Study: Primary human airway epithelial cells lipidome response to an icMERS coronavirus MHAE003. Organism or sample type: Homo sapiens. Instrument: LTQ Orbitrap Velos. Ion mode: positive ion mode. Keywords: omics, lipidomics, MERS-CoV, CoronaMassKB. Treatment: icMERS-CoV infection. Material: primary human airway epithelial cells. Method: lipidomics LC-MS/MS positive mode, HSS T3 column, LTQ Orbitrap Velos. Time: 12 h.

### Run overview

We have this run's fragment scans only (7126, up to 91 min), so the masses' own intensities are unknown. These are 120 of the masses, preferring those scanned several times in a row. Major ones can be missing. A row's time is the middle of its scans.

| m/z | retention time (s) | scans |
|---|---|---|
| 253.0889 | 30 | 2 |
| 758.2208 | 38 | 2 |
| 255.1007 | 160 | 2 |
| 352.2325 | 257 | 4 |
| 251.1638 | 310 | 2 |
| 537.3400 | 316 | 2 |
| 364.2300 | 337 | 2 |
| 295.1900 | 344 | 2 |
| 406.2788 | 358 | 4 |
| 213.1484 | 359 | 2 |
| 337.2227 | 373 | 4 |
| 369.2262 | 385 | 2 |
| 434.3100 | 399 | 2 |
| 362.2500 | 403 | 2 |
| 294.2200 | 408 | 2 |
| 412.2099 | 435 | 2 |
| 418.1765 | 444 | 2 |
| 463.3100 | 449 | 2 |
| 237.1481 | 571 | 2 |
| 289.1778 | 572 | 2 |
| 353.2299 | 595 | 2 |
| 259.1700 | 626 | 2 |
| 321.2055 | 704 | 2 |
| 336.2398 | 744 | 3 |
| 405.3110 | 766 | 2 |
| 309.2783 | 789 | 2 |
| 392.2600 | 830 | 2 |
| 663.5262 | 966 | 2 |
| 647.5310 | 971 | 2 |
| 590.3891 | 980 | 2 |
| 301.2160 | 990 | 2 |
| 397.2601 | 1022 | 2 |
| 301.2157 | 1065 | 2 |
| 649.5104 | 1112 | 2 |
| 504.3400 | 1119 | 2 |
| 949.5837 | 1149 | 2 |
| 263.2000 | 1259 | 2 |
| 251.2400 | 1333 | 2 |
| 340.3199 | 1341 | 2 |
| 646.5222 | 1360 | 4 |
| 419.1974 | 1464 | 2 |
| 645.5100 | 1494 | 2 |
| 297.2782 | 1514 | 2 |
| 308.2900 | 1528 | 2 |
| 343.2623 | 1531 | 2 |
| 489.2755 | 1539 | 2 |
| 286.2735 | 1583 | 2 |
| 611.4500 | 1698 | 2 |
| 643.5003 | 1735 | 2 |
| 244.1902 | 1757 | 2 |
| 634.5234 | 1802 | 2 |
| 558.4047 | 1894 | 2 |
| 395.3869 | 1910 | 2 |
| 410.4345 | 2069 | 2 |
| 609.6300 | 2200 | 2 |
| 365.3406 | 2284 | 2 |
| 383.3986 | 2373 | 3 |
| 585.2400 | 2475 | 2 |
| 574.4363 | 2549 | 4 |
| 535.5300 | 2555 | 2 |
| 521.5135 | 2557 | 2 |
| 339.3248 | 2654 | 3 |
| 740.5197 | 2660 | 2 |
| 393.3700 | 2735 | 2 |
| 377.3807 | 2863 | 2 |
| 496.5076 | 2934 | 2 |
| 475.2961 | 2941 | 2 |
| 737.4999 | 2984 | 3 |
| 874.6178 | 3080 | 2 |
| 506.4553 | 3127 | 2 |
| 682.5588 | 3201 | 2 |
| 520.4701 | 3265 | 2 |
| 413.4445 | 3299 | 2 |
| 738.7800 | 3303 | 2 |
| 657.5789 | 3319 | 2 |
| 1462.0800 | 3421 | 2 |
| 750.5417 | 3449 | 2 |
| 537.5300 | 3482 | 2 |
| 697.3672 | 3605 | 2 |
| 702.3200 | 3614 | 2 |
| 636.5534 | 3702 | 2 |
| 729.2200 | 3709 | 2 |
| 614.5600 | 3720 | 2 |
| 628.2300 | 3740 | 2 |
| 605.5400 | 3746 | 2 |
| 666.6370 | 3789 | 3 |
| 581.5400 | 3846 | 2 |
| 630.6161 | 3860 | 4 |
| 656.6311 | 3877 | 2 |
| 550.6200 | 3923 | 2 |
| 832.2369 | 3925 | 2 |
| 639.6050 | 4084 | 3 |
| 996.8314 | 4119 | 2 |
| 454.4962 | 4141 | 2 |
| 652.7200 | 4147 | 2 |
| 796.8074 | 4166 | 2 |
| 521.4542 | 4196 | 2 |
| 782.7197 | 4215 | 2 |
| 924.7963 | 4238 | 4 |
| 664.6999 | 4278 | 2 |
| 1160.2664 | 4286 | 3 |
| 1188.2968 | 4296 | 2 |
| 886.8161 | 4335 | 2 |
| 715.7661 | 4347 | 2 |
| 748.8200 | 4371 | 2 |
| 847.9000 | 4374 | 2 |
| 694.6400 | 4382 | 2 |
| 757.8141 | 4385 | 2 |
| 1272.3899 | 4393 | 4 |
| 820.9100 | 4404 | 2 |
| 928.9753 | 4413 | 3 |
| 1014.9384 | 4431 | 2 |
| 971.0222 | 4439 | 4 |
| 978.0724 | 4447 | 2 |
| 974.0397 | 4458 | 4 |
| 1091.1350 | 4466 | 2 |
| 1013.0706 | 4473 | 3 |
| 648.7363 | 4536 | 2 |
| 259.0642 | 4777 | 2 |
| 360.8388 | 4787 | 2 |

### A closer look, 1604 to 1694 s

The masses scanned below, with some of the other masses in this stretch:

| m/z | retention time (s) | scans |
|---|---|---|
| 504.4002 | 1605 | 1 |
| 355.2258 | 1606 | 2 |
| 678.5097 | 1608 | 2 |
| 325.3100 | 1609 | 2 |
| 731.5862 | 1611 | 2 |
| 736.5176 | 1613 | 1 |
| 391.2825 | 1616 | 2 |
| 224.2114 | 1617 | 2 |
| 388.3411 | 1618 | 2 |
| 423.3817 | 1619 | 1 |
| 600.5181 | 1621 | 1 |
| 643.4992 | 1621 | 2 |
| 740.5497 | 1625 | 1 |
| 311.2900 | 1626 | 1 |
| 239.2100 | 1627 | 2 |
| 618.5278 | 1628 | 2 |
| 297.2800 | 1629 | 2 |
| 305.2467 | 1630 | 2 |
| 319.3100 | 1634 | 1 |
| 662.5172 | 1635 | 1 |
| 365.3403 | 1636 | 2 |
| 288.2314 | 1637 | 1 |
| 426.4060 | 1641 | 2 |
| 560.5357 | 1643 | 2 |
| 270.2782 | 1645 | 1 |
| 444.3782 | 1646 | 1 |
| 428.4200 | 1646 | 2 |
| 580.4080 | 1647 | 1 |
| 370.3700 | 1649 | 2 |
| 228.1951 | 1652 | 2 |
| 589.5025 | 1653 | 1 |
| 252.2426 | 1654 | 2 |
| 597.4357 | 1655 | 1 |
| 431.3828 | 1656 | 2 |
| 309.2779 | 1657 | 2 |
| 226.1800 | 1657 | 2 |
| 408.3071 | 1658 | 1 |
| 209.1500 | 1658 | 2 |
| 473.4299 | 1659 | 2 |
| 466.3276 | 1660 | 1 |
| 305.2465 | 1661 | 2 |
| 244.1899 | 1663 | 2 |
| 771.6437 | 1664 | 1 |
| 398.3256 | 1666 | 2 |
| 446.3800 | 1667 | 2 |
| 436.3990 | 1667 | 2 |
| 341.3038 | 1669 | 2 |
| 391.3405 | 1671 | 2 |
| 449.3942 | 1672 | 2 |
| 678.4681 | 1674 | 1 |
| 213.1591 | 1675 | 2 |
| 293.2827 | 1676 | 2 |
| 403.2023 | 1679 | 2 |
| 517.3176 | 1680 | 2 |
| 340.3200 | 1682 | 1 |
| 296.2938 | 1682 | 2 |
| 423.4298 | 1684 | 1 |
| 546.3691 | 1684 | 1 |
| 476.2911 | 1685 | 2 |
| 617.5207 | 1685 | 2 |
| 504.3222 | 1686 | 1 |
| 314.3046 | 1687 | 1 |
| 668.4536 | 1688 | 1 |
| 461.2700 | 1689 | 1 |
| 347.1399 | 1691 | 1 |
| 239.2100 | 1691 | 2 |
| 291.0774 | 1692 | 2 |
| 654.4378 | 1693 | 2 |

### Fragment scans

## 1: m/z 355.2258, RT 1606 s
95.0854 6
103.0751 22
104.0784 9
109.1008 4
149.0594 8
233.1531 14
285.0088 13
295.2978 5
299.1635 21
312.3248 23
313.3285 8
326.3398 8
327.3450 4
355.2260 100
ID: Ion C23H31O3+, likely [M+H]+ of C23H30O3; structure open.
Peaks:
355.2260 C23H31O3+ precursor
299.1635 C19H23O3+ loss of C4H8
233.1531 C15H21O2+ loss of C8H10O
149.0594 C9H9O2+
109.1008 C8H13+
103.0751 C5H11O2+
95.0854 C7H11+

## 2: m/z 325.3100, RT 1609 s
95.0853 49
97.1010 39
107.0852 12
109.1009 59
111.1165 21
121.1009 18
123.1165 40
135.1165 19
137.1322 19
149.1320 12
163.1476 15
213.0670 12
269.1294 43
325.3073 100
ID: Ion C21H41O2+, likely [M+H]+ of C21H40O2; structure open.
Peaks:
325.3073 C21H41O2+ precursor
163.1476 C12H19+
149.1320 C11H17+
137.1322 C10H17+ loss of C11H24O2
135.1165 C10H15+
123.1165 C9H15+
121.1009 C9H13+
111.1165 C8H15+
109.1009 C8H13+
107.0852 C8H11+
97.1010 C7H13+
95.0853 C7H11+

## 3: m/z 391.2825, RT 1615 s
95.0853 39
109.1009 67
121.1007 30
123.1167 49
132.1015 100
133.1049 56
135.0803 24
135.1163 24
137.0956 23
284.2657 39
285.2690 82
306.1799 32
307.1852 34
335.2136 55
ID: Tentative composition C24H39O4+.
Peaks:
306.1799 C18H26O4+•
137.0956 C9H13O+
135.1163 C10H15+
135.0803 C9H11O+
123.1167 C9H15+
121.1007 C9H13+
109.1009 C8H13+
95.0853 C7H11+

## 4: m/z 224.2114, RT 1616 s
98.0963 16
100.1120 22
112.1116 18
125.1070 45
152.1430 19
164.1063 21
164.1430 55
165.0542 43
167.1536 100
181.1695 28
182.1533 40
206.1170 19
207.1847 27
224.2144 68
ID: Ion C13H26N3+, likely [M+H]+ of C13H25N3; structure open. This scan alone may not settle the call.
Peaks:
207.1847 C13H23N2+ loss of NH3
181.1695 C11H21N2+ loss of C2H5N
167.1536 C10H19N2+ loss of C3H7N
164.1430 C11H18N+ loss of C2H8N2
152.1430 C10H18N+ loss of C3H8N2
125.1070 C7H13N2+ loss of C6H13N
112.1116 C7H14N+ loss of C6H12N2
100.1120 C6H14N+ loss of C7H12N2
98.0963 C6H12N+ loss of C7H14N2

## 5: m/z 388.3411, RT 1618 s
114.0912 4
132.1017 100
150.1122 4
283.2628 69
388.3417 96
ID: Likely 2-[bis(2-hydroxyethyl)amino]ethyl hexadecanoate, CCCCCCCCCCCCCCCC(=O)OCCN(CCO)CCO or a close isomer (C22H45NO4, [M+H]+).
Peaks:
388.3417 C22H46NO4+ precursor
283.2628 C18H35O2+ loss of C4H11NO2
150.1122 C6H16NO3+
132.1017 C6H14NO2+

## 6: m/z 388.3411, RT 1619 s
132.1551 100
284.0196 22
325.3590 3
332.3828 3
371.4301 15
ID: Tentative composition C22H46NO4+. Much of the strong signal is not assigned to this ion.

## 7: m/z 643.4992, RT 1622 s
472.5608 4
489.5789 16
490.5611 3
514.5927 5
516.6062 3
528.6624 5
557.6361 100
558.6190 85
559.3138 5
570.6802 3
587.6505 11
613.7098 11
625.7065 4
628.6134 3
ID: Reads as inorganic or metal-containing ion. This scan alone may not settle the call.

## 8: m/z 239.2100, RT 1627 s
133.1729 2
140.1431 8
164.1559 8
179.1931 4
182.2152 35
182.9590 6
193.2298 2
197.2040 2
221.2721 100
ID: Composition C14H27N2O+; not identified further. This scan alone may not settle the call. Much of the strong signal is not assigned to this ion.

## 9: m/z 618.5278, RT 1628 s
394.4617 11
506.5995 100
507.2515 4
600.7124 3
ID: Reads as inorganic or metal-containing ion. This scan alone may not settle the call.

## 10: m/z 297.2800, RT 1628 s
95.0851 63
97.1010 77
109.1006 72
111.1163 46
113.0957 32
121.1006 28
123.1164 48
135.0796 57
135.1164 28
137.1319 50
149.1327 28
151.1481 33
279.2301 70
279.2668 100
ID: Ion C19H37O2+, likely [M+H]+ of C19H36O2; structure open.
Peaks:
279.2668 C19H35O+ loss of H2O
151.1481 C11H19+ loss of C8H18O2
149.1327 C11H17+
137.1319 C10H17+ loss of C9H20O2
135.1164 C10H15+
123.1164 C9H15+ loss of C10H22O2
121.1006 C9H13+
113.0957 C7H13O+ loss of C12H24O
111.1163 C8H15+ loss of C11H22O2
109.1006 C8H13+ loss of C11H24O2
97.1010 C7H13+
95.0851 C7H11+

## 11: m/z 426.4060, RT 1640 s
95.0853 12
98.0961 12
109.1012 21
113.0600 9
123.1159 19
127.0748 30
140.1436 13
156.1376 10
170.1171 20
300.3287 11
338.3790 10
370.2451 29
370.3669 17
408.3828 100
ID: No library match. Formula: undetermined. Low-mass fragments fit 140.1436 C9H18N+, 113.0600 C6H9O2+, 109.1012 C8H13+, 98.0961 C6H12N+, 95.0853 C7H11+.

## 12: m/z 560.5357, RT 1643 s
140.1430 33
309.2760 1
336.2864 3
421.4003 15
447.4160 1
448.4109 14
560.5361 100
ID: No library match. Tentative formulas, best first: C37H70NO2+, score 0.54. Assuming C37H70NO2+: fragments: 448.4109 C29H54NO2+, 421.4003 C28H53O2+, 140.1430 C9H18N+.

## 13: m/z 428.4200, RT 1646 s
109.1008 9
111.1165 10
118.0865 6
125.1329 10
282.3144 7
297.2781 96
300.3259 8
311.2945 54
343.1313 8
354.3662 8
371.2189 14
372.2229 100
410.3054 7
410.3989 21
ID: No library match. Formula: undetermined. Low-mass fragments fit 125.1329 C9H17+, 118.0865 C5H12NO2+, 111.1165 C8H15+, 109.1008 C8H13+.

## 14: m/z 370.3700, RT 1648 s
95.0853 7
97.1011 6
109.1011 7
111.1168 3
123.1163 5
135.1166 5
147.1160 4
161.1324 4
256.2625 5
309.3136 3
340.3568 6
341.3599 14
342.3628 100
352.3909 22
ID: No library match. Formula: undetermined. Low-mass fragments fit 135.1166 C10H15+, 123.1163 C9H15+, 109.1011 C8H13+, 97.1011 C7H13+, 95.0853 C7H11+.

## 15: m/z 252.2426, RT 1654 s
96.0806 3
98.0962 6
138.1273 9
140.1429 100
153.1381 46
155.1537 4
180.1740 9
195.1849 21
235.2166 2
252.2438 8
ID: Ion C15H30N3+, likely [M+H]+ of C15H29N3; structure open.
Peaks:
252.2438 C15H30N3+ precursor
195.1849 C12H23N2+ loss of C3H7N
180.1740 C12H22N+ loss of C3H8N2
153.1381 C9H17N2+ loss of C6H13N
140.1429 C9H18N+ loss of C6H12N2
138.1273 C9H16N+ loss of C6H14N2
98.0962 C6H12N+ loss of C9H18N2

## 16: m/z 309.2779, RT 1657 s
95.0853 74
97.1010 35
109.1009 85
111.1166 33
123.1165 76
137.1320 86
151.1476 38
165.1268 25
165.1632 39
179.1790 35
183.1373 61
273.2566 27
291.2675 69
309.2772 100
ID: Composition C20H37O2+; not identified further.
Peaks:
309.2772 C20H37O2+ precursor
291.2675 C20H35O+ loss of H2O
273.2566 C20H33+ loss of 2 H2O
183.1373 C11H19O2+ loss of C9H18
179.1790 C13H23+ loss of C7H14O2
165.1632 C12H21+ loss of C8H16O2
165.1268 C11H17O+ loss of C9H20O
151.1476 C11H19+ loss of C9H18O2
137.1320 C10H17+ loss of C10H20O2
123.1165 C9H15+ loss of C11H22O2
111.1166 C8H15+ loss of C12H22O2
109.1009 C8H13+
97.1010 C7H13+
95.0853 C7H11+

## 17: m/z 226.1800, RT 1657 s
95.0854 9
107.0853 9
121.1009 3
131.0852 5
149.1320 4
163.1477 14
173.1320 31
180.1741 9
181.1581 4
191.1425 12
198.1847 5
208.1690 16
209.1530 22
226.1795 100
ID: Composition C13H24NO2+; not identified further.
Peaks:
226.1795 C13H24NO2+ precursor
209.1530 C13H21O2+ loss of NH3
208.1690 C13H22NO+ loss of H2O
198.1847 C12H24NO+ loss of CO
191.1425 C13H19O+ loss of H2O + NH3
181.1581 C12H21O+ loss of CH3NO
180.1741 C12H22N+ loss of CH2O2
173.1320 C13H17+ loss of 2 H2O + NH3
163.1477 C12H19+ loss of CH5NO2
149.1320 C11H17+ loss of C2H7NO2
131.0852 C10H11+
121.1009 C9H13+ loss of C4H11NO2
107.0853 C8H11+ loss of C5H13NO2
95.0854 C7H11+ loss of C6H13NO2

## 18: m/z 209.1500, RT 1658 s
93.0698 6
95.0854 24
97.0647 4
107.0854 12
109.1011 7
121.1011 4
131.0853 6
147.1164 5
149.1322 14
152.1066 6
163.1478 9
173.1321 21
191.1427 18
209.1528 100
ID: Composition C13H21O2+; not identified further.
Peaks:
209.1528 C13H21O2+ precursor
191.1427 C13H19O+ loss of H2O
173.1321 C13H17+ loss of 2 H2O
163.1478 C12H19+ loss of CH2O2
149.1322 C11H17+ loss of C2H4O2
147.1164 C11H15+ loss of C2H6O2
131.0853 C10H11+
121.1011 C9H13+ loss of C4H8O2
109.1011 C8H13+ loss of C5H8O2
107.0854 C8H11+ loss of C5H10O2
97.0647 C6H9O+ loss of C7H12O
95.0854 C7H11+ loss of C6H10O2
93.0698 C7H9+ loss of C6H12O2

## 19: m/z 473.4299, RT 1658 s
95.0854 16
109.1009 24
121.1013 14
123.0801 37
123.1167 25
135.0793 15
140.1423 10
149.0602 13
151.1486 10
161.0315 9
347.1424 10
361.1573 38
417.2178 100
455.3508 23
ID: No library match. Formula: undetermined. Low-mass fragments fit 151.1486 C11H19+, 140.1423 C9H18N+, 123.1167 C9H15+, 121.1013 C9H13+, 109.1009 C8H13+, 95.0854 C7H11+.

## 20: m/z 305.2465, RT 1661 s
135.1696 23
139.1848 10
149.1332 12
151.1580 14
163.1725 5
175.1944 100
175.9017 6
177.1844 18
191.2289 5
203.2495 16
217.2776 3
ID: Tentative composition C20H33O2+. Much of the strong signal is not assigned to this ion.

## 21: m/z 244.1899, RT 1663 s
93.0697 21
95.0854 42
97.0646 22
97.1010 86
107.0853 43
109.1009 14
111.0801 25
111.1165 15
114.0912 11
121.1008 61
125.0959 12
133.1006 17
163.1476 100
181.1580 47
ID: Composition C13H26NO3+; not identified further.
Peaks:
181.1580 C12H21O+ loss of CH5NO2
163.1476 C12H19+
133.1006 C10H13+
125.0959 C8H13O+ loss of C5H13NO2
121.1008 C9H13+
114.0912 C6H12NO+ loss of C7H14O2
111.1165 C8H15+ loss of C5H11NO3
111.0801 C7H11O+ loss of C6H15NO2
109.1009 C8H13+ loss of C5H13NO3
107.0853 C8H11+
97.1010 C7H13+ loss of C6H13NO3
97.0646 C6H9O+ loss of C7H17NO2
95.0854 C7H11+ loss of C6H15NO3
93.0697 C7H9+

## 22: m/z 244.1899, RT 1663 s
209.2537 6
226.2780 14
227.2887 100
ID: Tentative composition C13H26NO3+. Much of the strong signal is not assigned to this ion.

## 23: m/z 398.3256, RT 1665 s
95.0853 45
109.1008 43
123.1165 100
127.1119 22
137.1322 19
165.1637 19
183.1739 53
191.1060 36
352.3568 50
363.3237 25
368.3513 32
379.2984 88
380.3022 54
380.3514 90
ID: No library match. Formula: undetermined. Low-mass fragments fit 165.1637 C12H21+, 137.1322 C10H17+, 123.1165 C9H15+, 109.1008 C8H13+, 95.0853 C7H11+.

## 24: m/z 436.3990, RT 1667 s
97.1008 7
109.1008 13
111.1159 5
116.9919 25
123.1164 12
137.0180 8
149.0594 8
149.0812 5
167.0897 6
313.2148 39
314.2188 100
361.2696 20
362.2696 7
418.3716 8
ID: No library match. Formula: undetermined. Low-mass fragments fit 123.1164 C9H15+, 109.1008 C8H13+, 97.1008 C7H13+.

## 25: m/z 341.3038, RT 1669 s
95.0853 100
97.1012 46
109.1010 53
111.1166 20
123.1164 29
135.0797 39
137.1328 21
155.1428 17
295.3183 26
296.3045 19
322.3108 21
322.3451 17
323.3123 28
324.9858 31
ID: Composition C21H41O3+; not identified further.
Peaks:
155.1428 C10H19O+ loss of C11H22O2
137.1328 C10H17+
135.0797 C9H11O+
123.1164 C9H15+
111.1166 C8H15+
109.1010 C8H13+
97.1012 C7H13+
95.0853 C7H11+

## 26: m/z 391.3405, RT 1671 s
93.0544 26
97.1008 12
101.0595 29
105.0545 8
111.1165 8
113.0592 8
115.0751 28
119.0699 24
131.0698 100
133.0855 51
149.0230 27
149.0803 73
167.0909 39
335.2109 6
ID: Ion C22H47O5+, likely [M+H]+ of C22H46O5; structure open.
Chance of each structure for C22H46O5 [M+H]+:
26% CC(C)CCCC(C)CCCC(C)CCCOCC(O)COCC(O)CO
14% 3-(3-hexadecoxy-2-hydroxypropoxy)propane-1,2-diol, CCCCCCCCCCCCCCCCOCC(O)COCC(O)CO
60% not listed
Peaks:
167.0909 C6H15O5+
149.0803 C6H13O4+
131.0698 C6H11O3+
119.0699 C5H11O3+
115.0751 C6H11O2+
113.0592 C6H9O2+
111.1165 C8H15+
105.0545 C4H9O3+
101.0595 C5H9O2+
97.1008 C7H13+
93.0544 C3H9O3+

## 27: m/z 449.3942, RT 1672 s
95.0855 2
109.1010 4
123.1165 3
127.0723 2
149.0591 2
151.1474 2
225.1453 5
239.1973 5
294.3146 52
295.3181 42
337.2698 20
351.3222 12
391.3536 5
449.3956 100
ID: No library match. Formula: undetermined. Low-mass fragments fit 123.1165 C9H15+, 109.1010 C8H13+.

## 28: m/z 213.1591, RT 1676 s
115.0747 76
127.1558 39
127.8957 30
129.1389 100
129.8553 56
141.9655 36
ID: Ion C11H21N2O2+, likely [M+H]+ of C11H20N2O2; structure open.
Peaks:
129.1389 C7H17N2+ loss of C4H4O2
115.0747 C6H11O2+ loss of C5H10N2

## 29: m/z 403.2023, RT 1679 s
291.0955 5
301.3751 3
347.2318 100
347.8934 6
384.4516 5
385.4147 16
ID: Tentative composition C23H32O4P+. This scan alone may not settle the call. Much of the strong signal is not assigned to this ion.

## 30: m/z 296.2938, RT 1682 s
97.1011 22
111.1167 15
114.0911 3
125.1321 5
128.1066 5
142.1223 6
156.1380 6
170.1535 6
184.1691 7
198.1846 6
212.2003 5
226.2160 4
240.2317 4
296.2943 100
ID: Ion C19H38NO+, likely [M+H]+ of C19H37NO; structure open.
Peaks:
296.2943 C19H38NO+ precursor
240.2317 C15H30NO+ loss of C4H8
226.2160 C14H28NO+ loss of C5H10
212.2003 C13H26NO+ loss of C6H12
198.1846 C12H24NO+ loss of C7H14
184.1691 C11H22NO+ loss of C8H16
170.1535 C10H20NO+ loss of C9H18
156.1380 C9H18NO+ loss of C10H20
142.1223 C8H16NO+ loss of C11H22
128.1066 C7H14NO+ loss of C12H24
125.1321 C9H17+ loss of C10H21NO
114.0911 C6H12NO+ loss of C13H26
111.1167 C8H15+ loss of C11H23NO
97.1011 C7H13+ loss of C12H25NO

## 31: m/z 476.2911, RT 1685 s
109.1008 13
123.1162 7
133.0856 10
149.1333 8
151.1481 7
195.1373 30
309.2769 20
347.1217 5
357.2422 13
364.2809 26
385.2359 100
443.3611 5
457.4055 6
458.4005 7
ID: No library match. Formula: undetermined. Low-mass fragments fit 151.1481 C11H19+, 149.1333 C11H17+, 123.1162 C9H15+, 109.1008 C8H13+.

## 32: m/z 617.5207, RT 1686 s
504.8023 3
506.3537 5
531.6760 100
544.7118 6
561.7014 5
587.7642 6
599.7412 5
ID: Reads as inorganic or metal-containing ion. This scan alone may not settle the call.

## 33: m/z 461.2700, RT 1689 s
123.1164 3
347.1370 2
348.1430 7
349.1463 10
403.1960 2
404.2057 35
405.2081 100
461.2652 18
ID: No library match. Tentative formulas, best first: C23H41O9+, score 0.13. Precursor loses C4H8 to 405.2081.

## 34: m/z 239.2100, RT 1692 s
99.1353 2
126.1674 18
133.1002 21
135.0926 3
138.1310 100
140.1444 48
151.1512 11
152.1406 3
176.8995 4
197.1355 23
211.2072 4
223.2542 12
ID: Composition C14H27N2O+; not identified further. This scan alone may not settle the call. Much of the strong signal is not assigned to this ion.

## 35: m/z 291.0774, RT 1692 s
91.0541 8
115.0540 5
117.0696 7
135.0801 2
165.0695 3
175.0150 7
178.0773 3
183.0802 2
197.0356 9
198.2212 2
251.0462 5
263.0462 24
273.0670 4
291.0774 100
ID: Reads as metal adduct ion.

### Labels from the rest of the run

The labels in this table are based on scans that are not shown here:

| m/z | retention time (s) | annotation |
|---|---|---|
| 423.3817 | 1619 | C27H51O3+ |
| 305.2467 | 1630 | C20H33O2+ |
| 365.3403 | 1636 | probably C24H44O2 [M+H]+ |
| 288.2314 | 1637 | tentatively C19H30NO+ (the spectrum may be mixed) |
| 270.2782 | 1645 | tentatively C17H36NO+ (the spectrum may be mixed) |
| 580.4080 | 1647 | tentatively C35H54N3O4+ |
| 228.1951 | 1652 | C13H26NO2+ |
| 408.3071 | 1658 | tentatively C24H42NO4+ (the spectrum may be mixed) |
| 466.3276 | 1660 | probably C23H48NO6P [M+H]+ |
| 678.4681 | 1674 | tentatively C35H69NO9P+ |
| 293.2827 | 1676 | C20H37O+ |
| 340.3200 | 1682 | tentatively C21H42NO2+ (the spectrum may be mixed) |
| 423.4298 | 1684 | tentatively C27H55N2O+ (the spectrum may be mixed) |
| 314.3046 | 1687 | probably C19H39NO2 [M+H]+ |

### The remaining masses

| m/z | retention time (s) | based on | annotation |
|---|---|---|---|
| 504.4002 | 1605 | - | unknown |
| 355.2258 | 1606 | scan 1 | probably C23H30O3 [M+H]+ |
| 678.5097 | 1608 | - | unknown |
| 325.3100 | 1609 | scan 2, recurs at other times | probably C21H40O2 [M+H]+ (perhaps background, or a peak's tail) |
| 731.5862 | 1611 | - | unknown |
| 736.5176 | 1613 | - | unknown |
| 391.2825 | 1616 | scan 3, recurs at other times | tentatively C24H39O4+ (perhaps background, or a peak's tail) |
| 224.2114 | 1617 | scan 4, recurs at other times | probably C13H25N3 [M+H]+ (perhaps background, or a peak's tail) |
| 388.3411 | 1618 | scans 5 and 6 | likely 2-[bis(2-hydroxyethyl)amino]ethyl hexadecanoate or an isomer, C22H45NO4 [M+H]+, usually a lab contaminant |
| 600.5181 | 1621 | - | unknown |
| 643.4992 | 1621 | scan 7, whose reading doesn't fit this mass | unknown |
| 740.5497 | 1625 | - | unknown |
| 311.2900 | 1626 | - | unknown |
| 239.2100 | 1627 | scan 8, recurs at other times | probably C14H27N2O+ (the spectrum may be mixed) (perhaps background, or a peak's tail) |
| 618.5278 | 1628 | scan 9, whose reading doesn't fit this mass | unknown |
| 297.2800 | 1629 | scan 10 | probably C19H36O2 [M+H]+ |
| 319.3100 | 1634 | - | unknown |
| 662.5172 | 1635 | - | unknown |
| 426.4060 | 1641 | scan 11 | unknown |
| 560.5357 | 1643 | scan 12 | unknown |
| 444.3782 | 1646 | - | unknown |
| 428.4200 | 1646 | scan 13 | unknown |
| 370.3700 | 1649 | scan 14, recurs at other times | unknown (perhaps background, or a peak's tail) |
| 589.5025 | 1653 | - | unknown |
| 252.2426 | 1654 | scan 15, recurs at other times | probably C15H29N3 [M+H]+ (perhaps background, or a peak's tail) |
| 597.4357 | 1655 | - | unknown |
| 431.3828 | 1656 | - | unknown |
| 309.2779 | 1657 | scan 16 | C20H37O2+ |
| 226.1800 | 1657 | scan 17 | C13H24NO2+ |
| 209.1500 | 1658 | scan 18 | C13H21O2+ |
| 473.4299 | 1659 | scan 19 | unknown |
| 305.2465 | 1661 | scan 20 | tentatively C20H33O2+ (the spectrum may be mixed) |
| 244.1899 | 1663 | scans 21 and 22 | C13H26NO3+ |
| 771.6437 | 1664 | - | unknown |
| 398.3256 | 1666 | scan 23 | unknown |
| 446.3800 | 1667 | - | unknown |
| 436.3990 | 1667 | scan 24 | unknown |
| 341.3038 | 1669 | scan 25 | C21H41O3+ |
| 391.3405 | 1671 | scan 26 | probably C22H46O5 [M+H]+ |
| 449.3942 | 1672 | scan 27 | unknown |
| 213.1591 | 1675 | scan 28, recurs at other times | probably C11H20N2O2 [M+H]+ (perhaps background, or a peak's tail) |
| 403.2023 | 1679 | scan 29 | tentatively C23H32O4P+ (the spectrum may be mixed) |
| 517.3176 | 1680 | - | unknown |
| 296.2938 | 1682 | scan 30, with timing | probably [M+H-H2O]+ of the molecule that gives 314.3046 (C19H39NO2) |
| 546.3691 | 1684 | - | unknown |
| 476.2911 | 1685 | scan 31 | unknown |
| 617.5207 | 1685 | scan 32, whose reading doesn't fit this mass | unknown |
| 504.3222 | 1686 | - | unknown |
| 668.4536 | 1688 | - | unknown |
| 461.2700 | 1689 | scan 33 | unknown |
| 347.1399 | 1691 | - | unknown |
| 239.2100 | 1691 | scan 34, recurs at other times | probably C14H27N2O+ (the spectrum may be mixed) (perhaps background, or a peak's tail) |
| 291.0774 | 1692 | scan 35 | probably a metal adduct ion |
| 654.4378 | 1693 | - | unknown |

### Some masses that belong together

- At 1687 s, 2 masses probably come from one molecule, C19H39NO2: 314.3046 [M+H]+ and 296.2938 [M+H-H2O]+.